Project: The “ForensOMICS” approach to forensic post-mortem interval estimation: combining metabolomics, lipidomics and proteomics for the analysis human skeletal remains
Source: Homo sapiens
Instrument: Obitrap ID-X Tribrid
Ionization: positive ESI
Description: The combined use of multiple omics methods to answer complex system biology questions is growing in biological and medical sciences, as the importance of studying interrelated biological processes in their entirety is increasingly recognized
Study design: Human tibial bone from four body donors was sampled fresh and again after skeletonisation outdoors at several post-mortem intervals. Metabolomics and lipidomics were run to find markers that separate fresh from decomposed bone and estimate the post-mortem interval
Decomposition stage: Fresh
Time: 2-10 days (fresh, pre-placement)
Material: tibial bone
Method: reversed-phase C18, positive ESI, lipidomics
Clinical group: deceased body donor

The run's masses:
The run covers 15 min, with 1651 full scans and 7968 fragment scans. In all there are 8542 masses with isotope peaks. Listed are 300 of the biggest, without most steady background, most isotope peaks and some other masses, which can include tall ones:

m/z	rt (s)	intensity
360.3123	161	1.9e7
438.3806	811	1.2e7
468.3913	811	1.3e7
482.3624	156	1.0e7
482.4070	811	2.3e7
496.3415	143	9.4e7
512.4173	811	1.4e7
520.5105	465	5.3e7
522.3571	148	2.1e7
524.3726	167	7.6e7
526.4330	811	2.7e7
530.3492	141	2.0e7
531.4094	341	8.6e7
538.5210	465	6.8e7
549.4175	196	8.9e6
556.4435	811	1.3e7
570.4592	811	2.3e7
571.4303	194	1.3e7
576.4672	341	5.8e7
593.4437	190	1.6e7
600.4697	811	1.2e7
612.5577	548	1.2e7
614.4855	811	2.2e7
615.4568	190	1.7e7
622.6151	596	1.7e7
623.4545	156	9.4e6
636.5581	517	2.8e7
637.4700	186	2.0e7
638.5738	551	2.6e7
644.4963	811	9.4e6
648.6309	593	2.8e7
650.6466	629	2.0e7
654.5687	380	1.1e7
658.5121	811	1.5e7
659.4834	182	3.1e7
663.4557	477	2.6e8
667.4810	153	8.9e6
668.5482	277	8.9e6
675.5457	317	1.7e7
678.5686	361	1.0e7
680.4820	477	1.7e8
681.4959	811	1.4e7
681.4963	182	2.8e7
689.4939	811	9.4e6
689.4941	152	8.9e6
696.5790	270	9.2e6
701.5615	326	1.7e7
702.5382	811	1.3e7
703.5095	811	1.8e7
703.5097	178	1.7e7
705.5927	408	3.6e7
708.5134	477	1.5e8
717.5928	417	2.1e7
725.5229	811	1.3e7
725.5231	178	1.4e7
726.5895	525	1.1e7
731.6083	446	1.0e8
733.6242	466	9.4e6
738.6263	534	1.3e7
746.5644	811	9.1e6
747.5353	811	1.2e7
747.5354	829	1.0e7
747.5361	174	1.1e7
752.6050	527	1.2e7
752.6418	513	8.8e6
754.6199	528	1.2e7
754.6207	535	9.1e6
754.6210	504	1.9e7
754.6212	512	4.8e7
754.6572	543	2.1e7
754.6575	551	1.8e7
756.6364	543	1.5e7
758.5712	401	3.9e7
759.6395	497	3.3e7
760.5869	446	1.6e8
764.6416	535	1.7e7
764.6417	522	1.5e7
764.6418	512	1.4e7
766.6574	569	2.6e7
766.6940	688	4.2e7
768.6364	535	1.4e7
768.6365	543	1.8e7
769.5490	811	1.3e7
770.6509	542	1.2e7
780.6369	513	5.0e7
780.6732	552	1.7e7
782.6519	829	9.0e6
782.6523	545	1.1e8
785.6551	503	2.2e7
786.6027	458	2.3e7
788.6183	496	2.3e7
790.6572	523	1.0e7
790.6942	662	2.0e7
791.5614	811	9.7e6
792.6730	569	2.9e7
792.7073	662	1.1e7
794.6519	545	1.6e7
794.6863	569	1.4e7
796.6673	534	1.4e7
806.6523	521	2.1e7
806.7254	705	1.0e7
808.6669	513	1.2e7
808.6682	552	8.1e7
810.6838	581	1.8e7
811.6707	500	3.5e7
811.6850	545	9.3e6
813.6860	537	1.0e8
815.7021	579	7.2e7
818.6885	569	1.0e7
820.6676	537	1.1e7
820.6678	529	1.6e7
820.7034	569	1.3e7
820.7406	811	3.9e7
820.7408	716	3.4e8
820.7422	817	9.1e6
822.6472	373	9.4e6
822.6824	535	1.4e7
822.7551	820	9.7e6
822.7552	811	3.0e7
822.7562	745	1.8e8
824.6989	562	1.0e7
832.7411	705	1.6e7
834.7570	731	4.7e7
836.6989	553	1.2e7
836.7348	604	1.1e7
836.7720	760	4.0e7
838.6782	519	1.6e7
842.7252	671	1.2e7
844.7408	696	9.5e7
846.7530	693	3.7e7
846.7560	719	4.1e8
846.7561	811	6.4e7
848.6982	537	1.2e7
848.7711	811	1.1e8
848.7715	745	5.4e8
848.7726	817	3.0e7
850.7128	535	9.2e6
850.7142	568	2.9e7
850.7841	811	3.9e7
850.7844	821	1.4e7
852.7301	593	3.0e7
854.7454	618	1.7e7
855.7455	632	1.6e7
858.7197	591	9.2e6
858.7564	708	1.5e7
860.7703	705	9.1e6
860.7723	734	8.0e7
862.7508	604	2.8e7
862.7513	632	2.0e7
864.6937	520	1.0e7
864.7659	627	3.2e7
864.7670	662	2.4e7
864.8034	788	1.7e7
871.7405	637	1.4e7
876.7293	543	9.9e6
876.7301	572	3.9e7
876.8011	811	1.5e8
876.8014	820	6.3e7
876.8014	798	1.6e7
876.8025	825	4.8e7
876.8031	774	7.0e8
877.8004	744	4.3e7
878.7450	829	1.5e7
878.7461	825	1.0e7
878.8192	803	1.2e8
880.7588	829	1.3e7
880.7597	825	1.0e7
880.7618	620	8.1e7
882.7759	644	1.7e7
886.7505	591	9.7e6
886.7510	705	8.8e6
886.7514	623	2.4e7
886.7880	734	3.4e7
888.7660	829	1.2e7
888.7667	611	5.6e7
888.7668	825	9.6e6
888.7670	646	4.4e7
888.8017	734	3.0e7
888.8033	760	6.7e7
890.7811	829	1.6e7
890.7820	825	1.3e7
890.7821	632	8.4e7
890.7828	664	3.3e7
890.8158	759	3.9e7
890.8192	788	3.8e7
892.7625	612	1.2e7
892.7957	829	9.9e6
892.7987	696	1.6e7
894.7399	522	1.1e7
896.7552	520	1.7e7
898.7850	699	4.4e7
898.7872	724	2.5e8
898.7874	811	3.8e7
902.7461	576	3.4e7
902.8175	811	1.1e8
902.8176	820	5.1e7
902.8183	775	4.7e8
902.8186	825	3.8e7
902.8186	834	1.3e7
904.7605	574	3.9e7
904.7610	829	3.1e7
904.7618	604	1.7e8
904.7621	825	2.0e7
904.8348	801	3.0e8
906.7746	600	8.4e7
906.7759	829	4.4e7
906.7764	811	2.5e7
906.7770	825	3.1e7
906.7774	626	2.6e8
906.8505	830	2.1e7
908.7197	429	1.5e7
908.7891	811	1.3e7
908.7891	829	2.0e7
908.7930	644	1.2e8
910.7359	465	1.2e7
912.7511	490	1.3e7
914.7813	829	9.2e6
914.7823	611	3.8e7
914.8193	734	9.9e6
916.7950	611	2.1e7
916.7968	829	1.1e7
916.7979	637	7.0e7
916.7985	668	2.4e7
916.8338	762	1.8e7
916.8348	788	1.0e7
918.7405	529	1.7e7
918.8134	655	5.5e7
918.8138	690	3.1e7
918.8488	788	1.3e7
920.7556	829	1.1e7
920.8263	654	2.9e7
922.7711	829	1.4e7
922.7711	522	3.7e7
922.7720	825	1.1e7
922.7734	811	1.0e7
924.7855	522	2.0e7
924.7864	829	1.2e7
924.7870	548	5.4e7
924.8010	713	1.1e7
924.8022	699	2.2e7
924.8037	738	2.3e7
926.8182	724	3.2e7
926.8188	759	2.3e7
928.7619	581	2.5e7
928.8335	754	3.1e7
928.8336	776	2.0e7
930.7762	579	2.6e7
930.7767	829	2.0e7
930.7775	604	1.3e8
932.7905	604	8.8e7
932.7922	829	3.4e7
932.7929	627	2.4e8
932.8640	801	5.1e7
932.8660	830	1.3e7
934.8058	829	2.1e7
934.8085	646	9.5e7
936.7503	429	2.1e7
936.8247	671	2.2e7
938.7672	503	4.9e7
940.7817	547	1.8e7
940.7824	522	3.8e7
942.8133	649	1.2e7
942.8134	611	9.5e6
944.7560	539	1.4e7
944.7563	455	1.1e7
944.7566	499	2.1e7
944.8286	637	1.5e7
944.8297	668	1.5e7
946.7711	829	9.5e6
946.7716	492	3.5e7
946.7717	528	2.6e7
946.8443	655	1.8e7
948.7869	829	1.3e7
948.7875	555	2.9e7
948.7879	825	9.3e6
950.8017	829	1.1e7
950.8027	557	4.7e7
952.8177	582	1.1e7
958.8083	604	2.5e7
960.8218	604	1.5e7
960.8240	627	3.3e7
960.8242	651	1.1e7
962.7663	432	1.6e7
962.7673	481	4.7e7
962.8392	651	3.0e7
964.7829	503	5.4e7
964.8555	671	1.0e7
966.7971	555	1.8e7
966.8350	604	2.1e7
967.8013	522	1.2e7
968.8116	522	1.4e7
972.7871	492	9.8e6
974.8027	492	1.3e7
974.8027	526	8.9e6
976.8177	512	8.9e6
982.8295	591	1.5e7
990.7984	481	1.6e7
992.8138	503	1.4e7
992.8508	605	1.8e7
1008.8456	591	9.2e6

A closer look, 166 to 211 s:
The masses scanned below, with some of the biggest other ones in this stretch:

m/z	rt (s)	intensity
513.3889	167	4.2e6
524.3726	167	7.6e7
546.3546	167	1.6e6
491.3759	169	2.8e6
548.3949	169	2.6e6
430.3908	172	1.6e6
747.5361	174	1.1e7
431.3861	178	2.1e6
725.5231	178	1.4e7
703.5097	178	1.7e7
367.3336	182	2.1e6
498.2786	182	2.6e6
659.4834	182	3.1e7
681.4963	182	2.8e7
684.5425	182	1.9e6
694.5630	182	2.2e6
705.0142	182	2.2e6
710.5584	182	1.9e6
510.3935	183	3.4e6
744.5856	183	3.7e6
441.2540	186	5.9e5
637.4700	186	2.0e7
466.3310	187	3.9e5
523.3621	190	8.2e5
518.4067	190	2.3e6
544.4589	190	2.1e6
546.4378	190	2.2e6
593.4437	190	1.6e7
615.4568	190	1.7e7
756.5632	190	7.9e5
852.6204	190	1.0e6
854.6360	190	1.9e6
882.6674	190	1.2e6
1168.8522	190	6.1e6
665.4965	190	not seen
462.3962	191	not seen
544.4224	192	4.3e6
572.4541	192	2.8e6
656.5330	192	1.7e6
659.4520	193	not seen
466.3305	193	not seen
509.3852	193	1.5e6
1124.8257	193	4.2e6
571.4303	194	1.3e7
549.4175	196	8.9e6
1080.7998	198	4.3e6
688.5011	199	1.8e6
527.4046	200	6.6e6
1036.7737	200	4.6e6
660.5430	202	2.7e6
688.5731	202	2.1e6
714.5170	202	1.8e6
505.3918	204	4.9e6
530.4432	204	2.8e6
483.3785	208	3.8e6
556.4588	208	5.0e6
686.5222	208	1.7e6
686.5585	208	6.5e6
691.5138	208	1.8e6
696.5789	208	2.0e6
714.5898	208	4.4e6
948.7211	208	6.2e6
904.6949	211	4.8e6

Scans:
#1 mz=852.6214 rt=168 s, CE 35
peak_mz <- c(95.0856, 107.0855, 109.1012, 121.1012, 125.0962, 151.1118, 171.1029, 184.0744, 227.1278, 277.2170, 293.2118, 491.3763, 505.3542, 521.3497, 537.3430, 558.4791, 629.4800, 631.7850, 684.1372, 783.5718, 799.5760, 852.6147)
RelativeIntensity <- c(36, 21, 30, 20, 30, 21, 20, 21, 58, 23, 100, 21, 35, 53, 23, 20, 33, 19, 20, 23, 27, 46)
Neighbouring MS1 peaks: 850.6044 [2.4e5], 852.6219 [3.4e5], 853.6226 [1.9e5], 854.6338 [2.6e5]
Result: By mass alone: 151.1118 C10H15O+, 125.0962 C8H13O+, 109.1012 C8H13+, 107.0855 C8H11+, 95.0856 C7H11+.

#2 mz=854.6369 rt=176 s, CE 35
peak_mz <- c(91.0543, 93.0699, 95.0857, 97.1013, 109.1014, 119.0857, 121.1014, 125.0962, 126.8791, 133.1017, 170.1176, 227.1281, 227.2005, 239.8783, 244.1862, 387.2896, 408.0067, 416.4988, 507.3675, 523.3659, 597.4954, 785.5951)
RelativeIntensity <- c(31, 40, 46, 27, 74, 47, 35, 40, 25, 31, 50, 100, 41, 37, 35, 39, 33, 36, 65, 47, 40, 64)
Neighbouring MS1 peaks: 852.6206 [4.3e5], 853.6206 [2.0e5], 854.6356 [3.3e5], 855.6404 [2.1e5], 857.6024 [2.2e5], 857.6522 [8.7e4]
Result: By mass alone: 170.1176 C9H16NO2+, 133.1017 C10H13+, 125.0962 C8H13O+, 119.0857 C9H11+, 109.1014 C8H13+, 97.1013 C7H13+, 95.0857 C7H11+, 93.0699 C7H9+, 91.0543 C7H7+.

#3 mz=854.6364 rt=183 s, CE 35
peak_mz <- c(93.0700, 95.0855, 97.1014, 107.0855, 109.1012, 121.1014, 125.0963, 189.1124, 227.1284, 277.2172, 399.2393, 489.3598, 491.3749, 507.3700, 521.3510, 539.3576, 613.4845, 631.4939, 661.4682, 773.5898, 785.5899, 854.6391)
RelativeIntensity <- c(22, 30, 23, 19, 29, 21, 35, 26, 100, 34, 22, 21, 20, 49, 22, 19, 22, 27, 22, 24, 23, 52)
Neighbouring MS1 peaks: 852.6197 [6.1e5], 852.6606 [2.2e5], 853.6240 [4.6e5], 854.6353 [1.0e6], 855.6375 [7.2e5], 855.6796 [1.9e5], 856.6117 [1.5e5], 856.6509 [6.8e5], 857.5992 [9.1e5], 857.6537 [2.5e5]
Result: By mass alone: 125.0963 C8H13O+, 109.1012 C8H13+, 107.0855 C8H11+, 97.1014 C7H13+, 95.0855 C7H11+, 93.0700 C7H9+.

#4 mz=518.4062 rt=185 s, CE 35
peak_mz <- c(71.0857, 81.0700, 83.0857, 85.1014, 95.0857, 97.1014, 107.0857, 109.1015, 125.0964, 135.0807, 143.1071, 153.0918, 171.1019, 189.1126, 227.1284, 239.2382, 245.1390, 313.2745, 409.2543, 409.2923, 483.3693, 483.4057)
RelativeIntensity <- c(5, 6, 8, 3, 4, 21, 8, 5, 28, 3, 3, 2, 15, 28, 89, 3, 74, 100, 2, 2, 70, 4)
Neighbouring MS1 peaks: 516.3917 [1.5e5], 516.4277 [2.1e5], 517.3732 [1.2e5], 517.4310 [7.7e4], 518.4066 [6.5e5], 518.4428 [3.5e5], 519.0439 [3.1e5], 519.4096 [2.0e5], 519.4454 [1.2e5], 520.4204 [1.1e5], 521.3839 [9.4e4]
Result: Best ion formula, uncertain: C28H56NO7+. The spectrum may be mixed.
Peak formulas, by exact mass: 71.0857 C5H11+ | 81.0700 C6H9+ | 83.0857 C6H11+ | 97.1014 C7H13+ | 107.0857 C8H11+ | 109.1015 C8H13+ | 125.0964 C8H13O+ | 171.1019 C9H15O3+ | 189.1126 C9H17O4+ | 227.1284 C12H19O4+ | 245.1390 C12H21O5+ | 313.2745 C19H37O3+ | 483.3693 C28H51O6+ (loss of H2O + NH3)

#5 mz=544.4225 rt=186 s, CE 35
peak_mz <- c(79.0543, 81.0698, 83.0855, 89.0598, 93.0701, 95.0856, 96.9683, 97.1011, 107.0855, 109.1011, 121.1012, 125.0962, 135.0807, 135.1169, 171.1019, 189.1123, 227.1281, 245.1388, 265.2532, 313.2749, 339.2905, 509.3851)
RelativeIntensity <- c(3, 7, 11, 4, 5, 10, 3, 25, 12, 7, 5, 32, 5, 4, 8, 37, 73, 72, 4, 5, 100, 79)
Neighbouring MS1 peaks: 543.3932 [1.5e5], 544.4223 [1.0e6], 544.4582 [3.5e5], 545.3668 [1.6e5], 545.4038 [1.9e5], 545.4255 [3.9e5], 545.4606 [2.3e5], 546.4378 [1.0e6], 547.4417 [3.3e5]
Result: Ion formula C30H58NO7+; adduct and structure open. Class: Glycerolipids.
Peak formulas, by exact mass: 81.0698 C6H9+ | 83.0855 C6H11+ | 93.0701 C7H9+ | 95.0856 C7H11+ | 97.1011 C7H13+ | 107.0855 C8H11+ | 109.1011 C8H13+ | 125.0962 C8H13O+ | 135.0807 C9H11O+ | 171.1019 C9H15O3+ | 189.1123 C9H17O4+ | 227.1281 C12H19O4+ | 245.1388 C12H21O5+ | 313.2749 C19H37O3+ | 339.2905 C21H39O3+ | 509.3851 C30H53O6+ (loss of H2O + NH3)

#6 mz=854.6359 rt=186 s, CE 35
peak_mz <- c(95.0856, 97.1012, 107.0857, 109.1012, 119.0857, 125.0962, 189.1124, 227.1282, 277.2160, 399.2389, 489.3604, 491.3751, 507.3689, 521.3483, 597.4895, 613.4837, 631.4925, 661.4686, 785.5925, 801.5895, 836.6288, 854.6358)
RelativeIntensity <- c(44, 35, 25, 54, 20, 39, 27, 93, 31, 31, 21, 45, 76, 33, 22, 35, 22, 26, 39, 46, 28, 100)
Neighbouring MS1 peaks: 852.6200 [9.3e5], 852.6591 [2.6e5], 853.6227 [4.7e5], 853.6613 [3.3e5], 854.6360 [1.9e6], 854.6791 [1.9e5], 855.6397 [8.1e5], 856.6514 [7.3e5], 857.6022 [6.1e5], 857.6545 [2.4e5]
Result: By mass alone: 125.0962 C8H13O+, 119.0857 C9H11+, 109.1012 C8H13+, 107.0857 C8H11+, 97.1012 C7H13+, 95.0856 C7H11+.

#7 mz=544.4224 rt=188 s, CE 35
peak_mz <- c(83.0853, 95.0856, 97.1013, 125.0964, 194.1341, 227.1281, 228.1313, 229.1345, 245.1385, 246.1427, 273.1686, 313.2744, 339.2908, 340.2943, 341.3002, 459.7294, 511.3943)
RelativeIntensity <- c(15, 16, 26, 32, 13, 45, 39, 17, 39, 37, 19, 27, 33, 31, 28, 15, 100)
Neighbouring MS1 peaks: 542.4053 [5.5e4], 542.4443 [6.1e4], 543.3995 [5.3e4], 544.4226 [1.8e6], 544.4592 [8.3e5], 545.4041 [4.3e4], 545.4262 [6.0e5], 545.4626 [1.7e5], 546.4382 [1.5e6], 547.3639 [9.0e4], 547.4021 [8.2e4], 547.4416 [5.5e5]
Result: Ion formula C30H58NO7+; adduct and structure open. This scan alone may not settle the call.

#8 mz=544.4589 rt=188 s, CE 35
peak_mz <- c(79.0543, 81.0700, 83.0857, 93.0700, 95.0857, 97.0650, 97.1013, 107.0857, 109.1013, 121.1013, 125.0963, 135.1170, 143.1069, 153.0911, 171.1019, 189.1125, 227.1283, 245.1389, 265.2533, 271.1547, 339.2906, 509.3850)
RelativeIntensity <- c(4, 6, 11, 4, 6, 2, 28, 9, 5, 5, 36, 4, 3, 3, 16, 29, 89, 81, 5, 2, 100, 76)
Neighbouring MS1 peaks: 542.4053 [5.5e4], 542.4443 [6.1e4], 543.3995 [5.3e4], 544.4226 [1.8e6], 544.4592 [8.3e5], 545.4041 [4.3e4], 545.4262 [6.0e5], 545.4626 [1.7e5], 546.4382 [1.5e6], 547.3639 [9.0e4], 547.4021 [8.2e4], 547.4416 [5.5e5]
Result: Ranked ion formulas (unconfirmed): C31H62NO6+, score 0.87. If right, neutral C31H58O6, [M+NH4]+. Under C31H62NO6+: assigned product ions: 339.2906 C21H39O3+, 265.2533 C18H33O+, 245.1389 C12H21O5+, 227.1283 C12H19O4+, 189.1125 C9H17O4+, 171.1019 C9H15O3+, 125.0963 C8H13O+, 109.1013 C8H13+, 107.0857 C8H11+, 97.1013 C7H13+, 95.0857 C7H11+, 83.0857 C6H11+, 81.0700 C6H9+, 79.0543 C6H7+. The spectrum may be mixed.

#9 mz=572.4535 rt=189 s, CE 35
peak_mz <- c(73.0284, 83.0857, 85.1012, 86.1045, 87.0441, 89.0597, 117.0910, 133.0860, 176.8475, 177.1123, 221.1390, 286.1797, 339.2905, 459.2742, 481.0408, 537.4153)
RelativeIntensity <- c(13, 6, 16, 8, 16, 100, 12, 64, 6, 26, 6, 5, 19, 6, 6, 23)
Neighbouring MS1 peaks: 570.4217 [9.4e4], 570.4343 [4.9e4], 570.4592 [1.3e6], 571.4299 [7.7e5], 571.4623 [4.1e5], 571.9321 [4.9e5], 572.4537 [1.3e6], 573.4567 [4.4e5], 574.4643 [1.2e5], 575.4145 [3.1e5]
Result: Level 4: C32H62NO7+.
Peak formulas, by exact mass: 73.0284 C3H5O2+ | 83.0857 C6H11+ | 85.1012 C6H13+ | 87.0441 C4H7O2+ | 117.0910 C6H13O2+ | 286.1797 C18H24NO2+ | 339.2905 C21H39O3+ | 537.4153 C32H57O6+ (loss of H2O + NH3)

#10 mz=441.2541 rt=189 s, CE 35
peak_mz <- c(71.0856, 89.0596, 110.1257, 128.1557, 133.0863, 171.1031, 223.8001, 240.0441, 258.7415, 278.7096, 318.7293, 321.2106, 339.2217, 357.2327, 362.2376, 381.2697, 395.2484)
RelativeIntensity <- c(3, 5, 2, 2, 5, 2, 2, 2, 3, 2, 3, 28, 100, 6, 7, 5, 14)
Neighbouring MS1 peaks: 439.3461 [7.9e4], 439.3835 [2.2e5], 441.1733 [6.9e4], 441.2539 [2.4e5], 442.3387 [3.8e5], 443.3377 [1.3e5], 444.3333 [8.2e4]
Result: Precursor loses CH2O2 to 395.2484. Ranked ion formulas (unconfirmed): C21H37N4O4S+, score 0.45.

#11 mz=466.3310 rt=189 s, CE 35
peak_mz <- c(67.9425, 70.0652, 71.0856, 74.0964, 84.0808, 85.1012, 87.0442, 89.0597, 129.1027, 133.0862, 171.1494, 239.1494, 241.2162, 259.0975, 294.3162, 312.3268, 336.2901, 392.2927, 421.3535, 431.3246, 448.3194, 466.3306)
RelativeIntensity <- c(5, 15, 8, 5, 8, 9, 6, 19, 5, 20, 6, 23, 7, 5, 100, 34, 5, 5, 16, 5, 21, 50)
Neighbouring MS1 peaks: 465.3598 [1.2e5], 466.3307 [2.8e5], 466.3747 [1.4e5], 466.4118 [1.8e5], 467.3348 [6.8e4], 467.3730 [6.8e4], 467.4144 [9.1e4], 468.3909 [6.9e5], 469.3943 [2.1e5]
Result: Probably LPE O-18:1, C23H48NO6P, as [M+H]+. The spectrum may be mixed.
Peak formulas, by exact mass: 70.0652 C4H8N+ | 71.0856 C5H11+ | 74.0964 C4H12N+ | 84.0808 C5H10N+ | 85.1012 C6H13+ | 87.0442 C4H7O2+ | 241.2162 C15H29O2+ | 294.3162 C20H40N+ | 312.3268 C20H42NO+ | 336.2901 C21H38NO2+ | 392.2927 C20H43NO4P+ (loss of C3H6O2) | 448.3194 C23H47NO5P+ (loss of H2O) | 466.3306 C23H49NO6P+ precursor

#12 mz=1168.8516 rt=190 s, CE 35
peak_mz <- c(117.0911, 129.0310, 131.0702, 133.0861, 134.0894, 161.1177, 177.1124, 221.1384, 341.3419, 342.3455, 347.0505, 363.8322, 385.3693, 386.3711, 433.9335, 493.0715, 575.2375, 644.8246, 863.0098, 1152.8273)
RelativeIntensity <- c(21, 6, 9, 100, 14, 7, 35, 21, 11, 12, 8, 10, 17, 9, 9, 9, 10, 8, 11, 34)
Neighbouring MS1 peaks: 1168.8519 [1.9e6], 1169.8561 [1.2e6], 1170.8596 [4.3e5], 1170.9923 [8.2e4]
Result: [M+NH4]+ of C58H118O21; a weak lead is CCCCCCCCCCCCCCCCCCOCCOCCOCCOCCOCCOCCOCCOCCOCCOCCOCCOCCOCCOCCOCCOCCOCCOCCOCCOCCO or something close to it.
Chance of each structure for C58H118O21 [M+NH4]+: CCCCCCCCCCCCCCCCCCOCCOCCOCCOCCOCCOCCOCCOCCOCCOCCOCCOCCOCCOCCOCCOCCOCCOCCOCCOCCO: 0.33 | none of these: 0.67
Peak formulas, by exact mass: 117.0911 C6H13O2+ | 131.0702 C6H11O3+ | 133.0861 C6H13O3+ | 161.1177 C8H17O3+ | 177.1124 C8H17O4+ | 221.1384 C10H21O5+ | 341.3419 C22H45O2+ | 385.3693 C24H49O3+

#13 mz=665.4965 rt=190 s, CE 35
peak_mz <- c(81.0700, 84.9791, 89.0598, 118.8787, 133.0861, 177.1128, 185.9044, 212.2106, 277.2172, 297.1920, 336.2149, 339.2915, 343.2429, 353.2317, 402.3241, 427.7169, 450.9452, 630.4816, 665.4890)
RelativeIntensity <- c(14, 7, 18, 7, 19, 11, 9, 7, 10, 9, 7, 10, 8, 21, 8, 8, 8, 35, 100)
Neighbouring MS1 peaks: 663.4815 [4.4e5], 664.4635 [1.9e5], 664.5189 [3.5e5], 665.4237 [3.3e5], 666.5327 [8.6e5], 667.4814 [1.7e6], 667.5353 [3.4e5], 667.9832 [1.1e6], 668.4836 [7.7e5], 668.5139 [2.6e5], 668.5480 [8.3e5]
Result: By mass alone: 133.0861 C6H13O3+, 89.0598 C4H9O2+, 81.0700 C6H9+. Ranked ion formulas (unconfirmed): C34H69N2O10+, score 0.08.

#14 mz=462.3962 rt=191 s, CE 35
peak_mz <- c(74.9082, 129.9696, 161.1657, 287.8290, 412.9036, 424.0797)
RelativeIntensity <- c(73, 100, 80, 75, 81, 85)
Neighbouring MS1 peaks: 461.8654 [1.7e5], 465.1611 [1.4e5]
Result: Best ion formula, uncertain: C29H52NO3+. This scan alone may not settle the call. Much of the strong signal is not assigned to this ion.

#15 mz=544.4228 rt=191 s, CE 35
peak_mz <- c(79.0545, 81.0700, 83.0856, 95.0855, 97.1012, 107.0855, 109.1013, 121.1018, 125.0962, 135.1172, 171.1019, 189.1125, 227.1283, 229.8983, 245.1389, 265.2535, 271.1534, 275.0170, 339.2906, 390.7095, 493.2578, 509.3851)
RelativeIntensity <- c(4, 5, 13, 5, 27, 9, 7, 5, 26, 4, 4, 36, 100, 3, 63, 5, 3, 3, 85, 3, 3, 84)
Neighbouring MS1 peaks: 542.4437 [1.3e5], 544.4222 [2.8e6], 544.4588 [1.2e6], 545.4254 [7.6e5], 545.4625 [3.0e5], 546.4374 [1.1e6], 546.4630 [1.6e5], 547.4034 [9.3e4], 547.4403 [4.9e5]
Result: Best ion formula, uncertain: C30H58NO7+.
Peak formulas, by exact mass: 81.0700 C6H9+ | 83.0856 C6H11+ | 95.0855 C7H11+ | 97.1012 C7H13+ | 107.0855 C8H11+ | 109.1013 C8H13+ | 125.0962 C8H13O+ | 189.1125 C9H17O4+ | 227.1283 C12H19O4+ | 245.1389 C12H21O5+ | 265.2535 C18H33O+ | 339.2906 C21H39O3+ | 509.3851 C30H53O6+ (loss of H2O + NH3)

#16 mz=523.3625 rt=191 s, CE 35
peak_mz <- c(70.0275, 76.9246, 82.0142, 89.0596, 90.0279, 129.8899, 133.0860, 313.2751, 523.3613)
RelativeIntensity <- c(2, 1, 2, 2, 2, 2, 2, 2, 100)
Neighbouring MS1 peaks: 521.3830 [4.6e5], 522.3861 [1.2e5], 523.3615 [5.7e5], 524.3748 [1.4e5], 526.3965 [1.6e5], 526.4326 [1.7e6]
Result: Ion formula C28H52NaO7+; adduct and structure open. This scan alone may not settle the call.

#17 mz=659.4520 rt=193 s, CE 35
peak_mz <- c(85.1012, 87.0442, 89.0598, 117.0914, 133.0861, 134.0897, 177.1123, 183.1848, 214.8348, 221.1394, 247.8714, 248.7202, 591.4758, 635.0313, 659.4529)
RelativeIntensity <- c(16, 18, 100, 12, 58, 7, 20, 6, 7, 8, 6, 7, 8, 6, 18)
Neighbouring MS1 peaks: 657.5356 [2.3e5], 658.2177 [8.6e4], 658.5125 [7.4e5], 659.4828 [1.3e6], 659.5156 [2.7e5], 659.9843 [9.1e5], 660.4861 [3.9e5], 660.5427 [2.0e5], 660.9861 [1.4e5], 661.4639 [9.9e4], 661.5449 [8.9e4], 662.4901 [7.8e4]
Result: Best ion formula, uncertain: C39H63O8+. The call may need more than this one scan.
Chance of each structure for C39H62O8 [M+H]+: C=CC=CCCC1OC2CCC3(C)OC4C(O)CC5(C)OC(CCC=C(C)C(C)=CCO)C(C)CC5OC4CC3OC2CCC1(C)O: 0.26 | none of these: 0.74
Peak formulas, by exact mass: 85.1012 C6H13+ | 87.0442 C4H7O2+ | 117.0914 C6H13O2+ | 659.4529 C39H63O8+ precursor

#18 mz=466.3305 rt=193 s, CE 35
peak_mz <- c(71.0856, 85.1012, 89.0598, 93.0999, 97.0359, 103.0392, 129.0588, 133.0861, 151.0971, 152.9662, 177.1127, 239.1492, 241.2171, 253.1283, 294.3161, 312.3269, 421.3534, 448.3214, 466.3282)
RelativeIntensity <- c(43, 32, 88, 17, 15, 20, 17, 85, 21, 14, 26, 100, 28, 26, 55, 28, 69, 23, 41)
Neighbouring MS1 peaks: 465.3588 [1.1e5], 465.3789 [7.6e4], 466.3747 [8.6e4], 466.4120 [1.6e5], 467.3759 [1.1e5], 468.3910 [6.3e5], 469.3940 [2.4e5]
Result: Best ion formula, uncertain: C23H49NO6P+. Class: Glycerophospholipids. This scan alone may not settle the call.
Peak formulas, by exact mass: 71.0856 C5H11+ | 85.1012 C6H13+ | 103.0392 C4H7O3+ | 241.2171 C15H29O2+ | 294.3161 C20H40N+ | 312.3269 C20H42NO+ | 466.3282 C23H49NO6P+ precursor

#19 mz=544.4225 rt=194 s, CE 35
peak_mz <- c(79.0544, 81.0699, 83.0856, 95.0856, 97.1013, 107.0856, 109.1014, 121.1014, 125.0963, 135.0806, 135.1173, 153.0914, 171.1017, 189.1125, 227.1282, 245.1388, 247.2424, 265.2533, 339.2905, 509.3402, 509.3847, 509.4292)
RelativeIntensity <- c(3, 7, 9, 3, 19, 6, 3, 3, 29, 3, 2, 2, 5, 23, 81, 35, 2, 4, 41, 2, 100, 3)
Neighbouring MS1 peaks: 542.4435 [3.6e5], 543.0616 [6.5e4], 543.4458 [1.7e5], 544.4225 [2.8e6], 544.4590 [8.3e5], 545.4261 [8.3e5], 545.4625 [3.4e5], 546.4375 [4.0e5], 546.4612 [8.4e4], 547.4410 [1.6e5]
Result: Ion formula C30H58NO7+; adduct and structure open. Class: Glycerolipids.
Peak formulas, by exact mass: 81.0699 C6H9+ | 83.0856 C6H11+ | 97.1013 C7H13+ | 107.0856 C8H11+ | 125.0963 C8H13O+ | 171.1017 C9H15O3+ | 189.1125 C9H17O4+ | 227.1282 C12H19O4+ | 245.1388 C12H21O5+ | 265.2533 C18H33O+ | 339.2905 C21H39O3+ | 509.3847 C30H53O6+ (loss of H2O + NH3)

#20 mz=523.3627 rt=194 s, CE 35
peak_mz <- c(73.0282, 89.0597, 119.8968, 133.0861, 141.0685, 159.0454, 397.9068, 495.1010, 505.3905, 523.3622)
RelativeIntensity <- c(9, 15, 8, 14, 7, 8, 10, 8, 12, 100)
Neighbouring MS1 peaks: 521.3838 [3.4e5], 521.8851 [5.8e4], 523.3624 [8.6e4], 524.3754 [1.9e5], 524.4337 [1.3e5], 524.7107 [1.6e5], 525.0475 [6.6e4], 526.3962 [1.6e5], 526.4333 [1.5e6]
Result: Ion formula C28H52NaO7+; adduct and structure open. This scan alone may not settle the call.

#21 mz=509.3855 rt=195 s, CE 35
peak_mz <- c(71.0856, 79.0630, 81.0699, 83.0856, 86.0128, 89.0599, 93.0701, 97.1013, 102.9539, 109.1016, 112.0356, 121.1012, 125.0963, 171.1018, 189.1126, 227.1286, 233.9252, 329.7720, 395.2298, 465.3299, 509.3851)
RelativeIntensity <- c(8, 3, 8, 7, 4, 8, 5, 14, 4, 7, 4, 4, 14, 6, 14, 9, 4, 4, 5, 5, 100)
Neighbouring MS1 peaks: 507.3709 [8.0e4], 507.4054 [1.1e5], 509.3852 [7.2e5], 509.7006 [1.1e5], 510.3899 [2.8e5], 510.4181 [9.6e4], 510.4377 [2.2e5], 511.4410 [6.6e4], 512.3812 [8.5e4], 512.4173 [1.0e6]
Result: Comes out with scan 5, which has this ion among its fragments, so it may be a piece broken off in the ion source. From this scan alone: Ranked ion formulas (unconfirmed): C30H53O6+, score 0.61. If right, neutral C30H52O6, [M+H]+. Under C30H53O6+: fragment formulas: 227.1286 C12H19O4+, 189.1126 C9H17O4+, 171.1018 C9H15O3+, 125.0963 C8H13O+, 109.1016 C8H13+, 97.1013 C7H13+, 93.0701 C7H9+, 83.0856 C6H11+, 81.0699 C6H9+, 71.0856 C5H11+.

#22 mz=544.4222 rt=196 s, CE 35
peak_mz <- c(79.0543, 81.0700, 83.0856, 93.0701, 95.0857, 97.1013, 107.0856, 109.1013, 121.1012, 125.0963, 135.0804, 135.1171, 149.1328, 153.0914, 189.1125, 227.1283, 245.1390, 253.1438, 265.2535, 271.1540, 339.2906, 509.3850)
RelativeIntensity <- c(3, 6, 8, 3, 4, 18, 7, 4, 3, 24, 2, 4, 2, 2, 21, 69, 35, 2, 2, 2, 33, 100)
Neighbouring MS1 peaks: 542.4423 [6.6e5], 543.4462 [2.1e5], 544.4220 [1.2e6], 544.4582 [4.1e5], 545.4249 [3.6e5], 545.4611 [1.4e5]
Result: Ion formula C30H58NO7+; adduct and structure open. Class: Glycerolipids.
Peak formulas, by exact mass: 81.0700 C6H9+ | 83.0856 C6H11+ | 95.0857 C7H11+ | 97.1013 C7H13+ | 107.0856 C8H11+ | 109.1013 C8H13+ | 125.0963 C8H13O+ | 189.1125 C9H17O4+ | 227.1283 C12H19O4+ | 245.1390 C12H21O5+ | 339.2906 C21H39O3+ | 509.3850 C30H53O6+ (loss of H2O + NH3)

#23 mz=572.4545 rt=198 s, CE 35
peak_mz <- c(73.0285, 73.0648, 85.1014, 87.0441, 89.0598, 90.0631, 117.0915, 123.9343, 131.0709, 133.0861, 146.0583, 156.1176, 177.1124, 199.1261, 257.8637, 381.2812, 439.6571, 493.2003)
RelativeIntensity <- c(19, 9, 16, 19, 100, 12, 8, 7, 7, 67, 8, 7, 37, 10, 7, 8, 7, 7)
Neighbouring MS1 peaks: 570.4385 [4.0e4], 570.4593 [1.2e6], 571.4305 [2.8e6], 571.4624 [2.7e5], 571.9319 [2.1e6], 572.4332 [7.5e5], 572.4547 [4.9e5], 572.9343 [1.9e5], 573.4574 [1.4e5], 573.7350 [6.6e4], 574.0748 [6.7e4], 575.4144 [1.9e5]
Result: Ranked ion formulas (unconfirmed): C32H62NO7+, score 0.61. Under C32H62NO7+: fragments: 131.0709 C6H11O3+, 117.0915 C6H13O2+, 87.0441 C4H7O2+, 85.1014 C6H13+, 73.0648 C4H9O+, 73.0285 C3H5O2+. The spectrum may be mixed.

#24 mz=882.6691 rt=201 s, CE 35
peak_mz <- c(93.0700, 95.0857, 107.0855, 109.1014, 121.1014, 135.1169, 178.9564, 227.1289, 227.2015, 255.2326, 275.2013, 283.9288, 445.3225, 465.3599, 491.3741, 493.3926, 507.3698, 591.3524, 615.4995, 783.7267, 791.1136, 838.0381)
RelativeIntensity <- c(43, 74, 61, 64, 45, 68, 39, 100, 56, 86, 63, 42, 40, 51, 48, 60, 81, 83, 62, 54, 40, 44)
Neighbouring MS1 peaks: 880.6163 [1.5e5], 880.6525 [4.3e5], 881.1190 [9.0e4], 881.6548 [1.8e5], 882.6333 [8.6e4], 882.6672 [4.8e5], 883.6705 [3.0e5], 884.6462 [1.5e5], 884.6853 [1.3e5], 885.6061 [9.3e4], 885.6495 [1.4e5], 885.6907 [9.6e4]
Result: By mass alone: 109.1014 C8H13+, 107.0855 C8H11+, 95.0857 C7H11+, 93.0700 C7H9+.

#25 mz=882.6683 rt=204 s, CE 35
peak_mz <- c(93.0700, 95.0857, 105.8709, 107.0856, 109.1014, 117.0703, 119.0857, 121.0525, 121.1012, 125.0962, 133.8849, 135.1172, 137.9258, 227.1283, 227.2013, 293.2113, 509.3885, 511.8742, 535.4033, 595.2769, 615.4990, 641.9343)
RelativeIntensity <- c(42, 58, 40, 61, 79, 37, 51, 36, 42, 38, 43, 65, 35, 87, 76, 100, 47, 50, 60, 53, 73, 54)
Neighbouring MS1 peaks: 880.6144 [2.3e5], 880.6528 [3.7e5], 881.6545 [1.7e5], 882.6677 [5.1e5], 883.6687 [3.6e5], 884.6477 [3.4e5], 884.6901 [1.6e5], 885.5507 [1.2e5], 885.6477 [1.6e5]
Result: By mass alone: 125.0962 C8H13O+, 119.0857 C9H11+, 117.0703 C9H9+, 109.1014 C8H13+, 107.0856 C8H11+, 95.0857 C7H11+, 93.0700 C7H9+.

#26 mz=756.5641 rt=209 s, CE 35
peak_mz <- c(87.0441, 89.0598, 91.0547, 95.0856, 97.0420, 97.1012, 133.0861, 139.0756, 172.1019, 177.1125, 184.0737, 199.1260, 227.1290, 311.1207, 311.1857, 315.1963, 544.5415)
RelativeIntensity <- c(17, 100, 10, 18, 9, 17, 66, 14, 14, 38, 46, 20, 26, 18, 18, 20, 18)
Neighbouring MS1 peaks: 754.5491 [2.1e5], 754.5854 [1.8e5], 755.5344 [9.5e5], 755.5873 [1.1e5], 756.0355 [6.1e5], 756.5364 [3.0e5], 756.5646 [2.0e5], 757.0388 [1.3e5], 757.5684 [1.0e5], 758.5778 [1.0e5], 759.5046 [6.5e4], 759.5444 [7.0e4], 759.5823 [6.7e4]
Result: By mass alone: 133.0861 C6H13O3+, 97.1012 C7H13+, 95.0856 C7H11+, 91.0547 C7H7+, 89.0598 C4H9O2+, 87.0441 C4H7O2+. The spectrum may be mixed.

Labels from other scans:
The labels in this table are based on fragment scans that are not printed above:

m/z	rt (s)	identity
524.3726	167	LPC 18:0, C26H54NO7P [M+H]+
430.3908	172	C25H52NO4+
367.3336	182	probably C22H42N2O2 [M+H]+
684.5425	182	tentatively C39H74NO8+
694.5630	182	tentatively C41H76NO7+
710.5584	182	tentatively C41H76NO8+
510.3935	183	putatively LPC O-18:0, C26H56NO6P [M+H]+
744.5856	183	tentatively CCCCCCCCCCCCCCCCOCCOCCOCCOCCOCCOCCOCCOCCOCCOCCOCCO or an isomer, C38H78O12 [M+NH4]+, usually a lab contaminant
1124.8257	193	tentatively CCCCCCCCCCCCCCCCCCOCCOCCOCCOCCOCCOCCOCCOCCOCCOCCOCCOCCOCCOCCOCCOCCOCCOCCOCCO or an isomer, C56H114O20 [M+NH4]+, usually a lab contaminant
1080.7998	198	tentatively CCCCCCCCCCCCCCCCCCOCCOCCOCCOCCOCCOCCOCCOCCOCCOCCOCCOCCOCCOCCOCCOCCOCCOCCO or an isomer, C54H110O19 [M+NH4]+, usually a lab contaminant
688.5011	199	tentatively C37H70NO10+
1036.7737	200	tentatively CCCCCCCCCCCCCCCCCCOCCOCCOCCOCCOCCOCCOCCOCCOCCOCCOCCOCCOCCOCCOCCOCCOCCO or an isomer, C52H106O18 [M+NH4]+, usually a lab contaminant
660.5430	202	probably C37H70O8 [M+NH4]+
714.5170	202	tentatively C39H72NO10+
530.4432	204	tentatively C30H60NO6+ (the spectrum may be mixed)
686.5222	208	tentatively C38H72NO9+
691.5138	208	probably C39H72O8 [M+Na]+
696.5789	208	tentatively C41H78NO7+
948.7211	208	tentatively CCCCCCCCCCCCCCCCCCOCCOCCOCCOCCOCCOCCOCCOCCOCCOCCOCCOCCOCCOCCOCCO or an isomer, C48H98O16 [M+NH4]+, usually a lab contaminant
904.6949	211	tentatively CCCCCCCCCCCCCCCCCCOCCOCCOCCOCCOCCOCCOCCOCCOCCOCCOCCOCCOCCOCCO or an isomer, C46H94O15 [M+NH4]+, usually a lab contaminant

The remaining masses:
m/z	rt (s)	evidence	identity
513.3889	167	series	probably an ethoxylated polymer, one of a series with steps of C2H4O
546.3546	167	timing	probably [M+Na]+ of the molecule that gives 524.3726 (LPC 18:0)
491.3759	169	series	probably an ethoxylated polymer, one of a series with steps of C2H4O
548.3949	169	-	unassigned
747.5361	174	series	probably an ethoxylated polymer, one of a series with steps of C2H4O
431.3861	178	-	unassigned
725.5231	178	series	probably an ethoxylated polymer, one of a series with steps of C2H4O
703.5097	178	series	probably an ethoxylated polymer, one of a series with steps of C2H4O
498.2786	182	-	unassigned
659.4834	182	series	probably an ethoxylated polymer, one of a series with steps of C2H4O
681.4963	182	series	probably an ethoxylated polymer, one of a series with steps of C2H4O
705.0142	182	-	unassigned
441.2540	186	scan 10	unassigned
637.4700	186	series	probably an ethoxylated polymer, one of a series with steps of C2H4O
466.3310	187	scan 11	likely LPE O-18:1, C23H48NO6P [M+H]+ (the spectrum may be mixed)
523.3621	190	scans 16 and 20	probably C28H52NaO7+
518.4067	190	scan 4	tentatively C28H56NO7+ (the spectrum may be mixed)
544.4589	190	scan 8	unassigned
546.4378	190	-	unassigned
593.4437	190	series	probably an ethoxylated polymer, one of a series with steps of C2H4O
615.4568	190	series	probably an ethoxylated polymer, one of a series with steps of C2H4O
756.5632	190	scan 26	unassigned
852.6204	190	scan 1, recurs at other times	unassigned (perhaps background, or a peak's tail)
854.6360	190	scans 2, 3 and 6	unassigned
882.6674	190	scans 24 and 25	unassigned
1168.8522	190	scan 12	tentatively CCCCCCCCCCCCCCCCCCOCCOCCOCCOCCOCCOCCOCCOCCOCCOCCOCCOCCOCCOCCOCCOCCOCCOCCOCCOCCO or an isomer, C58H118O21 [M+NH4]+, usually a lab contaminant
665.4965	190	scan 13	unassigned
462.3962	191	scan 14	tentatively C29H52NO3+ (the spectrum may be mixed) (not in the survey scan, so doubtful)
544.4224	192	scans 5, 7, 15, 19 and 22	C30H58NO7+
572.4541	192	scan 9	C32H62NO7+
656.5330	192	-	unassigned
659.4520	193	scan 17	tentatively C39H63O8+ (not in the survey scan, so doubtful)
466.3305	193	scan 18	tentatively C23H49NO6P+ (not in the survey scan, so doubtful)
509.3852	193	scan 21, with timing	probably an in-source fragment of the molecule that gives 544.4224 (C30H58NO7+)
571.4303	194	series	probably an ethoxylated polymer, one of a series with steps of C2H4O
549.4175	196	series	probably an ethoxylated polymer, one of a series with steps of C2H4O
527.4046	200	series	probably an ethoxylated polymer, one of a series with steps of C2H4O
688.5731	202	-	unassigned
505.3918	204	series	probably an ethoxylated polymer, one of a series with steps of C2H4O
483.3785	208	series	probably an ethoxylated polymer, one of a series with steps of C2H4O
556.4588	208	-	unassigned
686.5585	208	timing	probably [M+NH4]+ of the molecule that gives 691.5138 (C39H72O8)
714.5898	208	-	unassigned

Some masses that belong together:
- At 167 s, 2 masses probably come from one molecule, LPC 18:0 (C26H54NO7P): 524.3726 [M+H]+ and 546.3546 [M+Na]+.
- At 208 s, 2 masses probably come from one molecule, C39H72O8: 691.5138 [M+Na]+ and 686.5585 [M+NH4]+.